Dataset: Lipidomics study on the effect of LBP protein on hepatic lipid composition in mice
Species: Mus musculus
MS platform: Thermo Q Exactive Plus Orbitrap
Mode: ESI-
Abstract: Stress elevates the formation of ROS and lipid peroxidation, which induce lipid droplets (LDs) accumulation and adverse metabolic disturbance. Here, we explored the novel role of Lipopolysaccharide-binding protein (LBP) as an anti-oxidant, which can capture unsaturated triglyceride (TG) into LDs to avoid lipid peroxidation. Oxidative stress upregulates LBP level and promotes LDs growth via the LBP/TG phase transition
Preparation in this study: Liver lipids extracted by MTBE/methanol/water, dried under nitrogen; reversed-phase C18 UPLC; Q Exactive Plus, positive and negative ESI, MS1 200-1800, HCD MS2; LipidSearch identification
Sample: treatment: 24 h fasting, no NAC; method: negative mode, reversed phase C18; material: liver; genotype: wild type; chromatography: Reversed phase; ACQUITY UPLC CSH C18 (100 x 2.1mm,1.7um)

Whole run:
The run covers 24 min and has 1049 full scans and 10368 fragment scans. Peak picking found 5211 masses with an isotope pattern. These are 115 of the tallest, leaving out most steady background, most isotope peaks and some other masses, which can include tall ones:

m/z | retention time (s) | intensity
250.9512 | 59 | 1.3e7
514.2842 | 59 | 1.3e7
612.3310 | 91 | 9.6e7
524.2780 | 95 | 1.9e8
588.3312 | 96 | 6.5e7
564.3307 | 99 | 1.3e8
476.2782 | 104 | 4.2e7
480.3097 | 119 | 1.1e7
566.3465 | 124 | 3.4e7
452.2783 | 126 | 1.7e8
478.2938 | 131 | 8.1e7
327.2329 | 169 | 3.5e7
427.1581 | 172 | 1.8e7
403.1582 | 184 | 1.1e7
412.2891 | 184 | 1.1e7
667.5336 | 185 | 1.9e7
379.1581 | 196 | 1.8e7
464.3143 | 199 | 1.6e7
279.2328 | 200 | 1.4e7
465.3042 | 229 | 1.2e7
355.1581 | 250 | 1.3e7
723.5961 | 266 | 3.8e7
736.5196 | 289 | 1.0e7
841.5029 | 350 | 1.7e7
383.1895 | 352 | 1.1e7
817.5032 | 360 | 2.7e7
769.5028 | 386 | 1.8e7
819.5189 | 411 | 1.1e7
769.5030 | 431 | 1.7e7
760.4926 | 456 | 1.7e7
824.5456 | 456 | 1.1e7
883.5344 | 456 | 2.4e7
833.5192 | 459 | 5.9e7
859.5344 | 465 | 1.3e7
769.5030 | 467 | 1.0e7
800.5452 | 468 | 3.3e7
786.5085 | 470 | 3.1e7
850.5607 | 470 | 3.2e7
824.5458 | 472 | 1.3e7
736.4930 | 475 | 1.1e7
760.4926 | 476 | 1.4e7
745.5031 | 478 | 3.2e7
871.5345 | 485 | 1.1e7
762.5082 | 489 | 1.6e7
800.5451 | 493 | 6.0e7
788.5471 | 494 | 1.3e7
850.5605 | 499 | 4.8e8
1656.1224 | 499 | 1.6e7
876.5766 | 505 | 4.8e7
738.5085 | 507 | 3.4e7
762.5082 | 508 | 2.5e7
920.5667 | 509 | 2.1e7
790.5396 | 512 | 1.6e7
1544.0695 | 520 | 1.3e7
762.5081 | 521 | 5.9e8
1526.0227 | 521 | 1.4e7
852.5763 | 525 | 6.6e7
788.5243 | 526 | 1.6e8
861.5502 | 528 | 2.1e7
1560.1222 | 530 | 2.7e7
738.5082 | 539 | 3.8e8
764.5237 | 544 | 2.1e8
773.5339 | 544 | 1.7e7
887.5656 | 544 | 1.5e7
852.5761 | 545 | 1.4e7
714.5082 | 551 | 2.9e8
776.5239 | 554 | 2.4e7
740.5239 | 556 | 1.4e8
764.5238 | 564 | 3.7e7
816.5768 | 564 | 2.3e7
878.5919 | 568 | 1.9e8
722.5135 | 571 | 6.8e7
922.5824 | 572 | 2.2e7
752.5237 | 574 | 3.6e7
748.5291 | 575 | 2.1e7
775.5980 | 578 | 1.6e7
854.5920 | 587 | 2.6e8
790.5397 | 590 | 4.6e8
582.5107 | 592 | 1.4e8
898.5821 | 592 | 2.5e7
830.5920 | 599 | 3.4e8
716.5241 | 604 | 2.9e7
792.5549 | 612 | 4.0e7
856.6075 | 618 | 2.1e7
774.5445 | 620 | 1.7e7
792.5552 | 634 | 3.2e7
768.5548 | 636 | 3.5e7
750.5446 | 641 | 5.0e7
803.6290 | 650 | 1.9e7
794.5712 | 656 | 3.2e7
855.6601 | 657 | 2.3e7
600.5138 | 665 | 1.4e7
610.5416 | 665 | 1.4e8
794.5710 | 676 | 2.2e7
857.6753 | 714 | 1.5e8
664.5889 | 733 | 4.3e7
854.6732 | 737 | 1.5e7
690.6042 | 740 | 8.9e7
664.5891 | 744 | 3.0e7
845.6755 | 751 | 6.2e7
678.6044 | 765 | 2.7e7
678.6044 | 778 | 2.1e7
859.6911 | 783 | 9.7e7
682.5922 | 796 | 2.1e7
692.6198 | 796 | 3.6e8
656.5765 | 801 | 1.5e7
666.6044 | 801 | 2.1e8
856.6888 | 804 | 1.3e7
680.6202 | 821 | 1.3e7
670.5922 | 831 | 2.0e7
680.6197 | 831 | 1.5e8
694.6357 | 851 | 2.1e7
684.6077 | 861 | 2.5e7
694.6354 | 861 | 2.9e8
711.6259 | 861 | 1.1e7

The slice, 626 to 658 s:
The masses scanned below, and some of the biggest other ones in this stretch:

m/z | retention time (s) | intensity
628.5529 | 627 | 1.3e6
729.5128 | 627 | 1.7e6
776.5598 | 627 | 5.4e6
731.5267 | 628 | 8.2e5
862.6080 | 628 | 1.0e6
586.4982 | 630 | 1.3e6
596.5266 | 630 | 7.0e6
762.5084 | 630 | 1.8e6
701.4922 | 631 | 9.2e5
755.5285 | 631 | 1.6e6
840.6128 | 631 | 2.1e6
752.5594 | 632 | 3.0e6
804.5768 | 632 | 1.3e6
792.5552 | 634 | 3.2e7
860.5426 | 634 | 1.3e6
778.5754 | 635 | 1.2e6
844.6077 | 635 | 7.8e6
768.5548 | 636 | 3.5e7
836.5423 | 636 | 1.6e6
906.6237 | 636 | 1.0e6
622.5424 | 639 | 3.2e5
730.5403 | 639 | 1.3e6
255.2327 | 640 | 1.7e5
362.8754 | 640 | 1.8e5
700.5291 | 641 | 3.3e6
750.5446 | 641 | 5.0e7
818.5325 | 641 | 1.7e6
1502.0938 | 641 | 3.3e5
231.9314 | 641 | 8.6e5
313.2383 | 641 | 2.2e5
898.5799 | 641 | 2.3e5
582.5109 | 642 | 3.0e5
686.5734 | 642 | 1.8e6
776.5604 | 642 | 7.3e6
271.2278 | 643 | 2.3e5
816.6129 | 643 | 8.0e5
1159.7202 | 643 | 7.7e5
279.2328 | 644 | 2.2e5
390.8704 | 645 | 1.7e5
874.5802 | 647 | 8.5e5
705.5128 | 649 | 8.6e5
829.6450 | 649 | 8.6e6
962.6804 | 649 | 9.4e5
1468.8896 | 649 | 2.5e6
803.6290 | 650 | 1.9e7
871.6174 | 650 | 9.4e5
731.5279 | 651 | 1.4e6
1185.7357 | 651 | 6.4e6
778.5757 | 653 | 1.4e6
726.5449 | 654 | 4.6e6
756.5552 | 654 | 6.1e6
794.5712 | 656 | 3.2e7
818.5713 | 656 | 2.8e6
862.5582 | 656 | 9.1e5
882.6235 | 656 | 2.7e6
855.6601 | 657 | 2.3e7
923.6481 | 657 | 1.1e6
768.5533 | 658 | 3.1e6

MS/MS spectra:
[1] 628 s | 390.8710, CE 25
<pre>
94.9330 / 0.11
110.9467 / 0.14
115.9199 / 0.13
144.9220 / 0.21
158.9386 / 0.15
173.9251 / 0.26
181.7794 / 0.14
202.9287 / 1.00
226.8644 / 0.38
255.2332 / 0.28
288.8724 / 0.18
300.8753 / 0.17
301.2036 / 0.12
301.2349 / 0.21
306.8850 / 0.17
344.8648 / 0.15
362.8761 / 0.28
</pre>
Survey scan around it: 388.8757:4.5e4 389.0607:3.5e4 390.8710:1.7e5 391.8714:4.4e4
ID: Reads as inorganic or metal-containing ion. (p = 0.80)

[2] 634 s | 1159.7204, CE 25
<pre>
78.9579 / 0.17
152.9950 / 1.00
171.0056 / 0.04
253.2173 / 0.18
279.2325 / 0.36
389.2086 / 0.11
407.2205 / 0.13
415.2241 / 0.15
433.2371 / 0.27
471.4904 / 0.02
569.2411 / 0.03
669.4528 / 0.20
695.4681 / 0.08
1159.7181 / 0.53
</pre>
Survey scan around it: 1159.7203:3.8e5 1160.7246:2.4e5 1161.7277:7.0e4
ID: Likely formula C61H110O16P2 ([M-H]-, ion C61H109O16P2-). (p = 0.78). Class: Glycerophospholipids.
Ranked candidates for C61H110O16P2 [M-H]-: CCCCCC=CCC=CCCCCCCCC(=O)OCC(COP(=O)(O)OCC(O)COP(=O)(O)OCC(O)COC(=O)CCCCCCCC=CCCCCCC)OC(=O)CCCCCCCC=CCC=CCCCCC: 9%; CCCCCC=CCC=CCCCCCCCC(=O)OCC(O)COP(=O)(O)OCC(O)COP(=O)(O)OCC(COC(=O)CCCCCCCC=CCCCCCC)OC(=O)CCCCCCCC=CCC=CCCCCC: 6%; CCCCCC=CCC=CCCCCCCCC(=O)OCC(O)COP(=O)(O)OCC(O)COP(=O)(O)OCC(COC(=O)CCCCCCCC=CCC=CCCCCC)OC(=O)CCCCCCCC=CCCCCCC: 4%; none of these: 81%

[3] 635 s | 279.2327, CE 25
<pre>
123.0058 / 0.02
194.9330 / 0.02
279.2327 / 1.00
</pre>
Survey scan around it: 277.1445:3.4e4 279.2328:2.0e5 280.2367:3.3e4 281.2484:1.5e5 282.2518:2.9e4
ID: Composition C18H31O2-; not identified further. Possibly formed in the source.

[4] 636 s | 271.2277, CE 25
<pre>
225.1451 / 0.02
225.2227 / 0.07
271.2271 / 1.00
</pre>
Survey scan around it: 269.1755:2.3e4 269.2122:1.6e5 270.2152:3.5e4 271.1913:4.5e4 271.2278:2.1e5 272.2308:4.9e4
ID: Mass differences fit CH2O2 to 225.2227. Composition C16H31O3-; not identified further. (p = 0.98) Class: Fatty Acyls. A better scan would help confirm this.

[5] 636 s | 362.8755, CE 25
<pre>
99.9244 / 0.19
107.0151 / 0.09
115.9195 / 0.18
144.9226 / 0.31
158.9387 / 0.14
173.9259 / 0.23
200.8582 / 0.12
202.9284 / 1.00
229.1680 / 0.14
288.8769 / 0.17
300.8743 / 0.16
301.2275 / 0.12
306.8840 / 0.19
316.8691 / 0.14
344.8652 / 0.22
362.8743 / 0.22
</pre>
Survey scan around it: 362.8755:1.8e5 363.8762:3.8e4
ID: Reads as inorganic or metal-containing ion. (p = 0.80)

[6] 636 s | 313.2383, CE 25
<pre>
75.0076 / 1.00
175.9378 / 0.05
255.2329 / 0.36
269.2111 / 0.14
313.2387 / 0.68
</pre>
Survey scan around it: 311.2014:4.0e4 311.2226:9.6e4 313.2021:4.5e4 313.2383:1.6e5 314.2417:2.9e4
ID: Likely formula C18H34O4 ([M-H]-, ion C18H33O4-).

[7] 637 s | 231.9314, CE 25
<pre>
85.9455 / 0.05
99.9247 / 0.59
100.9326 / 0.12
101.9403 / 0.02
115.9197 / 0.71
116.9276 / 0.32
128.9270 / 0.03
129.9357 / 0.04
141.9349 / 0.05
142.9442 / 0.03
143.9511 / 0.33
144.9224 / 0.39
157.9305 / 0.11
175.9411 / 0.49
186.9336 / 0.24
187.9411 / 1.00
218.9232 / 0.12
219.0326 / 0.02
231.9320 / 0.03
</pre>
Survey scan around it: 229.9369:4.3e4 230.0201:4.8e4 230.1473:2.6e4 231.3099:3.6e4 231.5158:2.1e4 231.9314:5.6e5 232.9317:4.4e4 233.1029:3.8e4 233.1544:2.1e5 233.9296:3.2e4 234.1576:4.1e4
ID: Reads as inorganic or metal-containing ion. (p = 0.80)

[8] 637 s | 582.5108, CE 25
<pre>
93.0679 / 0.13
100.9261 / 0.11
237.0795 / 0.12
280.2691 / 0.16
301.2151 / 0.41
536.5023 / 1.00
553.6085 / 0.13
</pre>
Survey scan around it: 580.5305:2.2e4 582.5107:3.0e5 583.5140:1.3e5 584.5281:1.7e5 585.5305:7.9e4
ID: Composition C35H68NO5-; not identified further. A better scan would help confirm this.

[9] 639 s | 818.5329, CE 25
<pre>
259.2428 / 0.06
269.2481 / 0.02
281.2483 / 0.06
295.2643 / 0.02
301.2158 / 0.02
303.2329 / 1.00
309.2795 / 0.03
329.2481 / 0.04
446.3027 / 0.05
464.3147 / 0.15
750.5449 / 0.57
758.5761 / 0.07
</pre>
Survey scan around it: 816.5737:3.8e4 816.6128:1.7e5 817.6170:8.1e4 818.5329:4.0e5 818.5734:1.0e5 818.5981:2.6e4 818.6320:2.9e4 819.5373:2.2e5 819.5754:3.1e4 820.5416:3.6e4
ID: Likely the lipid PE O-38:5 (C43H78NO7P, [M-H+HCOONa]-). Another ion of the same compound would help confirm this. (p = 0.88)

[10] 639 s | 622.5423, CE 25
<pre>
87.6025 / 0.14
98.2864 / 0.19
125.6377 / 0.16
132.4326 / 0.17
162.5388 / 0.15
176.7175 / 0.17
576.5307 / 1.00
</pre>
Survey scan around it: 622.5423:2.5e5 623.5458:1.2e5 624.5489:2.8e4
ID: Composition C38H72NO5-; not identified further. A better scan would help confirm this.

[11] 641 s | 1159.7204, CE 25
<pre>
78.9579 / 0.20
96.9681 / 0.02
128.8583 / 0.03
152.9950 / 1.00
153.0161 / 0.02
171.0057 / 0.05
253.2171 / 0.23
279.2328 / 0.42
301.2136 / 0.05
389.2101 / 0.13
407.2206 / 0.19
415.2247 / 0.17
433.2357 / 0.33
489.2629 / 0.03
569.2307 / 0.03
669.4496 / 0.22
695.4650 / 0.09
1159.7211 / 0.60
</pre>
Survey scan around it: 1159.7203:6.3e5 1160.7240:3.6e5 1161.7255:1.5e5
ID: Likely formula C61H110O16P2 ([M-H]-, ion C61H109O16P2-). (p = 0.78). Class: Glycerophospholipids.
Ranked candidates for C61H110O16P2 [M-H]-: CCCCCC=CCC=CCCCCCCCC(=O)OCC(COP(=O)(O)OCC(O)COP(=O)(O)OCC(O)COC(=O)CCCCCCCC=CCCCCCC)OC(=O)CCCCCCCC=CCC=CCCCCC: 9%; CCCCCC=CCC=CCCCCCCCC(=O)OCC(O)COP(=O)(O)OCC(O)COP(=O)(O)OCC(COC(=O)CCCCCCCC=CCCCCCC)OC(=O)CCCCCCCC=CCC=CCCCCC: 6%; CCCCCC=CCC=CCCCCCCCC(=O)OCC(O)COP(=O)(O)OCC(O)COP(=O)(O)OCC(COC(=O)CCCCCCCC=CCC=CCCCCC)OC(=O)CCCCCCCC=CCCCCCC: 4%; none of these: 81%

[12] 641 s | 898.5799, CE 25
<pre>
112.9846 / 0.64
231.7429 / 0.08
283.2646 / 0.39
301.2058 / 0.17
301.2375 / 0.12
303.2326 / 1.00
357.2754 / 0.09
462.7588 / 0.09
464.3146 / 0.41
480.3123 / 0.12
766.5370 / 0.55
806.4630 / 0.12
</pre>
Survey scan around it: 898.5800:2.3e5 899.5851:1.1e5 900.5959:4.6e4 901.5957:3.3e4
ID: Mass differences fit C5H8O4 to 766.5370. Tentative composition C48H85NO12P-. A better scan would help confirm this. (p = 0.70)

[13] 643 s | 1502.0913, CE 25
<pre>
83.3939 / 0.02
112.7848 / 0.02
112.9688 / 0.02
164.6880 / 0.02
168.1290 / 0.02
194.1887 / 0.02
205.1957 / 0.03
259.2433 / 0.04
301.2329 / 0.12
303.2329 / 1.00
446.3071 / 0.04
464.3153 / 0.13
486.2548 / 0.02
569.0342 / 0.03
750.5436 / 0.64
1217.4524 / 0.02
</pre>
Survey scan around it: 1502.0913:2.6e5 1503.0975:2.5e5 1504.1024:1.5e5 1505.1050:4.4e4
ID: Comes out with scan 9, and together they fit one molecule, C43H78NO7P, as [M-H+HCOONa]- there and [2M-H]- here. So this ion is probably C86H155N2O14P2-.

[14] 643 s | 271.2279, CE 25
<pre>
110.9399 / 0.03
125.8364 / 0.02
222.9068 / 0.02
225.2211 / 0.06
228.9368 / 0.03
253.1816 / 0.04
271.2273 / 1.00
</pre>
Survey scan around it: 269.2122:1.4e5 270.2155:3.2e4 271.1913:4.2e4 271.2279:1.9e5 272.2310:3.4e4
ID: Mass differences fit CH2O2 to 225.2211. Composition C16H31O3-; not identified further.

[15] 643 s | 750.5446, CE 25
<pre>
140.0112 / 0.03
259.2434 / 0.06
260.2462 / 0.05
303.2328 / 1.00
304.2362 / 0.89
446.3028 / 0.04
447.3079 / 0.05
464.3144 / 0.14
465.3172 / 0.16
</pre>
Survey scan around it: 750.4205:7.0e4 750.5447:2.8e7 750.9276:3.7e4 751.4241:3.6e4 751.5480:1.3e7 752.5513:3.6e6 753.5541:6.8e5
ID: Appears at about the same time as scan 9, and the two masses fit one molecule, C43H78NO7P, as [M-H+HCOONa]- there and [M-H]- here. C43H78NO7P, seen as [M-H]-: PE O-38:5. Sum composition; the individual chains are not resolved.

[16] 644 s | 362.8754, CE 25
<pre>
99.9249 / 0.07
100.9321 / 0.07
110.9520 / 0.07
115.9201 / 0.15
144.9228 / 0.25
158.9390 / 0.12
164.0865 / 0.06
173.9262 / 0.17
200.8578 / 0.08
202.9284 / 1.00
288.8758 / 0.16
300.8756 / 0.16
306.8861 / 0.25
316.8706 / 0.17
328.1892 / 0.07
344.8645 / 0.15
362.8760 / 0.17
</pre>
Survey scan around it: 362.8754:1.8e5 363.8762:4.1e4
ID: Reads as inorganic or metal-containing ion. (p = 0.80)

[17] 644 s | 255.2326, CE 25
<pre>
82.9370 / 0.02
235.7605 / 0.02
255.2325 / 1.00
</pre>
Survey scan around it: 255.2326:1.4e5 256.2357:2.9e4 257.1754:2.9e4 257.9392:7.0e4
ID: Tentative composition C16H31O2-. A better scan would help confirm this.

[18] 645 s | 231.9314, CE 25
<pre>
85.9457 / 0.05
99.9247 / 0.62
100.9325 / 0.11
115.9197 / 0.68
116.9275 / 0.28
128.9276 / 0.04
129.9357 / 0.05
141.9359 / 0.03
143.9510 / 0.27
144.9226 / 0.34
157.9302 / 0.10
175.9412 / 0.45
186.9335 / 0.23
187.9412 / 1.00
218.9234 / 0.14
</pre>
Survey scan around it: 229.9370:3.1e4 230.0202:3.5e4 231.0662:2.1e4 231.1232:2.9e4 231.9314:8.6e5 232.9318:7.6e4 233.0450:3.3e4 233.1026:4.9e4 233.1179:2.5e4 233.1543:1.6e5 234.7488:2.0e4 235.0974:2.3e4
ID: Reads as inorganic or metal-containing ion. (p = 0.80)

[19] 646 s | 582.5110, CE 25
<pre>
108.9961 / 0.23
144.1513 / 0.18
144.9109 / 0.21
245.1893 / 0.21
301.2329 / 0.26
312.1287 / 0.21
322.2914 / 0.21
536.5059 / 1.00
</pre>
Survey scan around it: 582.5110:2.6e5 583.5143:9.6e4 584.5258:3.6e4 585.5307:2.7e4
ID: Mass differences fit CH2O2 to 536.5059. Composition C35H68NO5-; not identified further.

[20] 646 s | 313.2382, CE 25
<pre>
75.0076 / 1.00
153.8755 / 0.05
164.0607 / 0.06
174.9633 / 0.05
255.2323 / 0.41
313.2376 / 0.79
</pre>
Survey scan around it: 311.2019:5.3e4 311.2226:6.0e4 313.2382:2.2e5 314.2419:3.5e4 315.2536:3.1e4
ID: Tentative composition C18H33O4-.

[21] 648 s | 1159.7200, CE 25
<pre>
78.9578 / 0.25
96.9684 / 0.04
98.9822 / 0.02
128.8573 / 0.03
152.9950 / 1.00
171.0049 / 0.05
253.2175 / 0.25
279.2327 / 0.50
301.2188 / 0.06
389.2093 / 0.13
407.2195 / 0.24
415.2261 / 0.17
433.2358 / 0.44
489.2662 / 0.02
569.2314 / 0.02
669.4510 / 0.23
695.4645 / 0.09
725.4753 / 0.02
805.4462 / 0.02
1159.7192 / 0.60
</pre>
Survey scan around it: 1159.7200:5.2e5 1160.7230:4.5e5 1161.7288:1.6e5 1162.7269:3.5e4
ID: Likely formula C61H110O16P2 ([M-H]-, ion C61H109O16P2-). (p = 0.78).
Ranked candidates for C61H110O16P2 [M-H]-: CCCCCC=CCC=CCCCCCCCC(=O)OCC(COP(=O)(O)OCC(O)COP(=O)(O)OCC(O)COC(=O)CCCCCCCC=CCCCCCC)OC(=O)CCCCCCCC=CCC=CCCCCC: 9%; CCCCCC=CCC=CCCCCCCCC(=O)OCC(O)COP(=O)(O)OCC(O)COP(=O)(O)OCC(COC(=O)CCCCCCCC=CCCCCCC)OC(=O)CCCCCCCC=CCC=CCCCCC: 6%; CCCCCC=CCC=CCCCCCCCC(=O)OCC(O)COP(=O)(O)OCC(O)COP(=O)(O)OCC(COC(=O)CCCCCCCC=CCC=CCCCCC)OC(=O)CCCCCCCC=CCCCCCC: 4%; none of these: 81%

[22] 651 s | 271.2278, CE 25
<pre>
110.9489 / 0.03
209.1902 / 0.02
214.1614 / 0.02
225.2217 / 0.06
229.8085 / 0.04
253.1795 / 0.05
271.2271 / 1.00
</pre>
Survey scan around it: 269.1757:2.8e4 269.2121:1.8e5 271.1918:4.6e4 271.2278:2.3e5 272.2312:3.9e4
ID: Mass differences fit CH2O2 to 225.2217. Composition C16H31O3-; not identified further.

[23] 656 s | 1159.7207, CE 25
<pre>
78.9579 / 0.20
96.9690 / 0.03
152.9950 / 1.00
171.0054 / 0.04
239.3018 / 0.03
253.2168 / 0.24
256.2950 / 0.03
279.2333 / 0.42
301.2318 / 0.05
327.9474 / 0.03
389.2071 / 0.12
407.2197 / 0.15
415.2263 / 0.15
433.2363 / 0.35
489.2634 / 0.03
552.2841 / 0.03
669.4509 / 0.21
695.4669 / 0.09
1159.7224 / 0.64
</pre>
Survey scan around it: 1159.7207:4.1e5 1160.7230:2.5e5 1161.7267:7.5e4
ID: Likely formula C61H110O16P2 ([M-H]-, ion C61H109O16P2-). (p = 0.78). Class: Glycerophospholipids.
Ranked candidates for C61H110O16P2 [M-H]-: CCCCCC=CCC=CCCCCCCCC(=O)OCC(COP(=O)(O)OCC(O)COP(=O)(O)OCC(O)COC(=O)CCCCCCCC=CCCCCCC)OC(=O)CCCCCCCC=CCC=CCCCCC: 9%; CCCCCC=CCC=CCCCCCCCC(=O)OCC(O)COP(=O)(O)OCC(O)COP(=O)(O)OCC(COC(=O)CCCCCCCC=CCCCCCC)OC(=O)CCCCCCCC=CCC=CCCCCC: 6%; CCCCCC=CCC=CCCCCCCCC(=O)OCC(O)COP(=O)(O)OCC(O)COP(=O)(O)OCC(COC(=O)CCCCCCCC=CCC=CCCCCC)OC(=O)CCCCCCCC=CCCCCCC: 4%; none of these: 81%

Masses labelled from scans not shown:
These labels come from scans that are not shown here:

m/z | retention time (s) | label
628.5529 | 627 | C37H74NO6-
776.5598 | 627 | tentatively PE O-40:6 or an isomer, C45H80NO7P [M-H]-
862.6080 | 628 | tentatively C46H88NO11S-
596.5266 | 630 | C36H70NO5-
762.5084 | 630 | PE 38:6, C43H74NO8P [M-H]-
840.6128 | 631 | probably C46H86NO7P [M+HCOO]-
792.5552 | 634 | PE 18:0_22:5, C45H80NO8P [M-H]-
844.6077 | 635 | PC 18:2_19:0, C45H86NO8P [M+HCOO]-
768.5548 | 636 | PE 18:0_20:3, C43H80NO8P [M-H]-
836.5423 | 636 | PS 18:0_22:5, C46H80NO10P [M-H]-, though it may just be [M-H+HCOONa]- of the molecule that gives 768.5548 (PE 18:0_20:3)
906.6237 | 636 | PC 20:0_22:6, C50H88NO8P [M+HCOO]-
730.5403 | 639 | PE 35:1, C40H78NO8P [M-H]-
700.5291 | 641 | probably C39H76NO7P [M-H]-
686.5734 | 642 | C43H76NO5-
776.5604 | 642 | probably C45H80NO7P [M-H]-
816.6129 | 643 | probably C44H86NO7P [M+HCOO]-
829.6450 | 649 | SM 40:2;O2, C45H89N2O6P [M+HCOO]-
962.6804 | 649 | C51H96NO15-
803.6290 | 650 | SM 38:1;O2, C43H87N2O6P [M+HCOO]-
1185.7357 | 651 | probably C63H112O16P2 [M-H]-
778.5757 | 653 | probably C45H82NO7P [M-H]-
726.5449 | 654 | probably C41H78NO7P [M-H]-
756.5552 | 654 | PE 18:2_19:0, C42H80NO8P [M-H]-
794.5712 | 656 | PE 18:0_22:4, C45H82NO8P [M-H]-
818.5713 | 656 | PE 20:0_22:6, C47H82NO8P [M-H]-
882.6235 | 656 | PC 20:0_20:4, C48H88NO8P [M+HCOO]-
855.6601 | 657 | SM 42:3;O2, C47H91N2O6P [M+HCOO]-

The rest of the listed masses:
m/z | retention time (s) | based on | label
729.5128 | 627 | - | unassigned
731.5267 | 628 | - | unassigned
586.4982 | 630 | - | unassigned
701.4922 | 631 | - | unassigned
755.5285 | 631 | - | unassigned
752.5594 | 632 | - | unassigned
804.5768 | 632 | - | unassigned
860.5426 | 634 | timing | probably [M-H+HCOONa]- of the molecule that gives 792.5552 (PE 18:0_22:5)
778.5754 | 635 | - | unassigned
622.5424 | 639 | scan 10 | probably C38H72NO5-
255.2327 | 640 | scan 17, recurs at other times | tentatively C16H31O2- (perhaps background, or a peak's tail)
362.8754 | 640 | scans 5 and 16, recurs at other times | probably an inorganic or metal-containing ion (perhaps background, or a peak's tail)
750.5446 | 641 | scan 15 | putatively PE O-38:5, C43H78NO7P [M-H]-
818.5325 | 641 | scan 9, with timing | probably [M-H+HCOONa]- of the molecule that gives 750.5446 (putatively PE O-38:5)
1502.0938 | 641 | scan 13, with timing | probably [2M-H]- of the molecule that gives 750.5446 (putatively PE O-38:5)
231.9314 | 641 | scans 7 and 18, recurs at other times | probably an inorganic or metal-containing ion (perhaps background, or a peak's tail)
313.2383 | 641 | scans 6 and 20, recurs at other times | probably C18H34O4 [M-H]- (perhaps background, or a peak's tail)
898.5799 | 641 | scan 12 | tentatively C48H85NO12P-
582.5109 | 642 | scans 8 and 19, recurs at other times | probably C35H68NO5- (perhaps background, or a peak's tail)
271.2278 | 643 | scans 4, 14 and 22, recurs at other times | probably C16H31O3- (perhaps background, or a peak's tail)
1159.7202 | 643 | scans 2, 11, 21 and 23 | probably C61H110O16P2 [M-H]-
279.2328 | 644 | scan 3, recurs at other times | probably C18H31O2- (perhaps background, or a peak's tail)
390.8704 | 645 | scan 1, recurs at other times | probably an inorganic or metal-containing ion (perhaps background, or a peak's tail)
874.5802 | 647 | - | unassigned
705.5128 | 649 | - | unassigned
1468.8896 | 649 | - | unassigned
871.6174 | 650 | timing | probably [M+HCOO+HCOONa]- of the molecule that gives 803.6290 (SM 38:1;O2)
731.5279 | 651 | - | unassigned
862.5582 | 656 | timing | probably [M-H+HCOONa]- of the molecule that gives 794.5712 (PE 18:0_22:4)
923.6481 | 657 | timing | probably [M+HCOO+HCOONa]- of the molecule that gives 855.6601 (SM 42:3;O2)
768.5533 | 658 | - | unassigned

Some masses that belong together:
- At 634 s, 2 masses probably come from one molecule, PE 18:0_22:5 (C45H80NO8P): 792.5552 [M-H]- and 860.5426 [M-H+HCOONa]-.
- At 641 s, 3 masses probably come from one molecule, putatively PE O-38:5 (C43H78NO7P): 750.5446 [M-H]-, 818.5325 [M-H+HCOONa]- and 1502.0938 [2M-H]-.
- At 650 s, 2 masses probably come from one molecule, SM 38:1;O2 (C43H87N2O6P): 803.6290 [M+HCOO]- and 871.6174 [M+HCOO+HCOONa]-.
- At 656 s, 2 masses probably come from one molecule, PE 18:0_22:4 (C45H82NO8P): 794.5712 [M-H]- and 862.5582 [M-H+HCOONa]-.
- At 657 s, 2 masses probably come from one molecule, SM 42:3;O2 (C47H91N2O6P): 855.6601 [M+HCOO]- and 923.6481 [M+HCOO+HCOONa]-.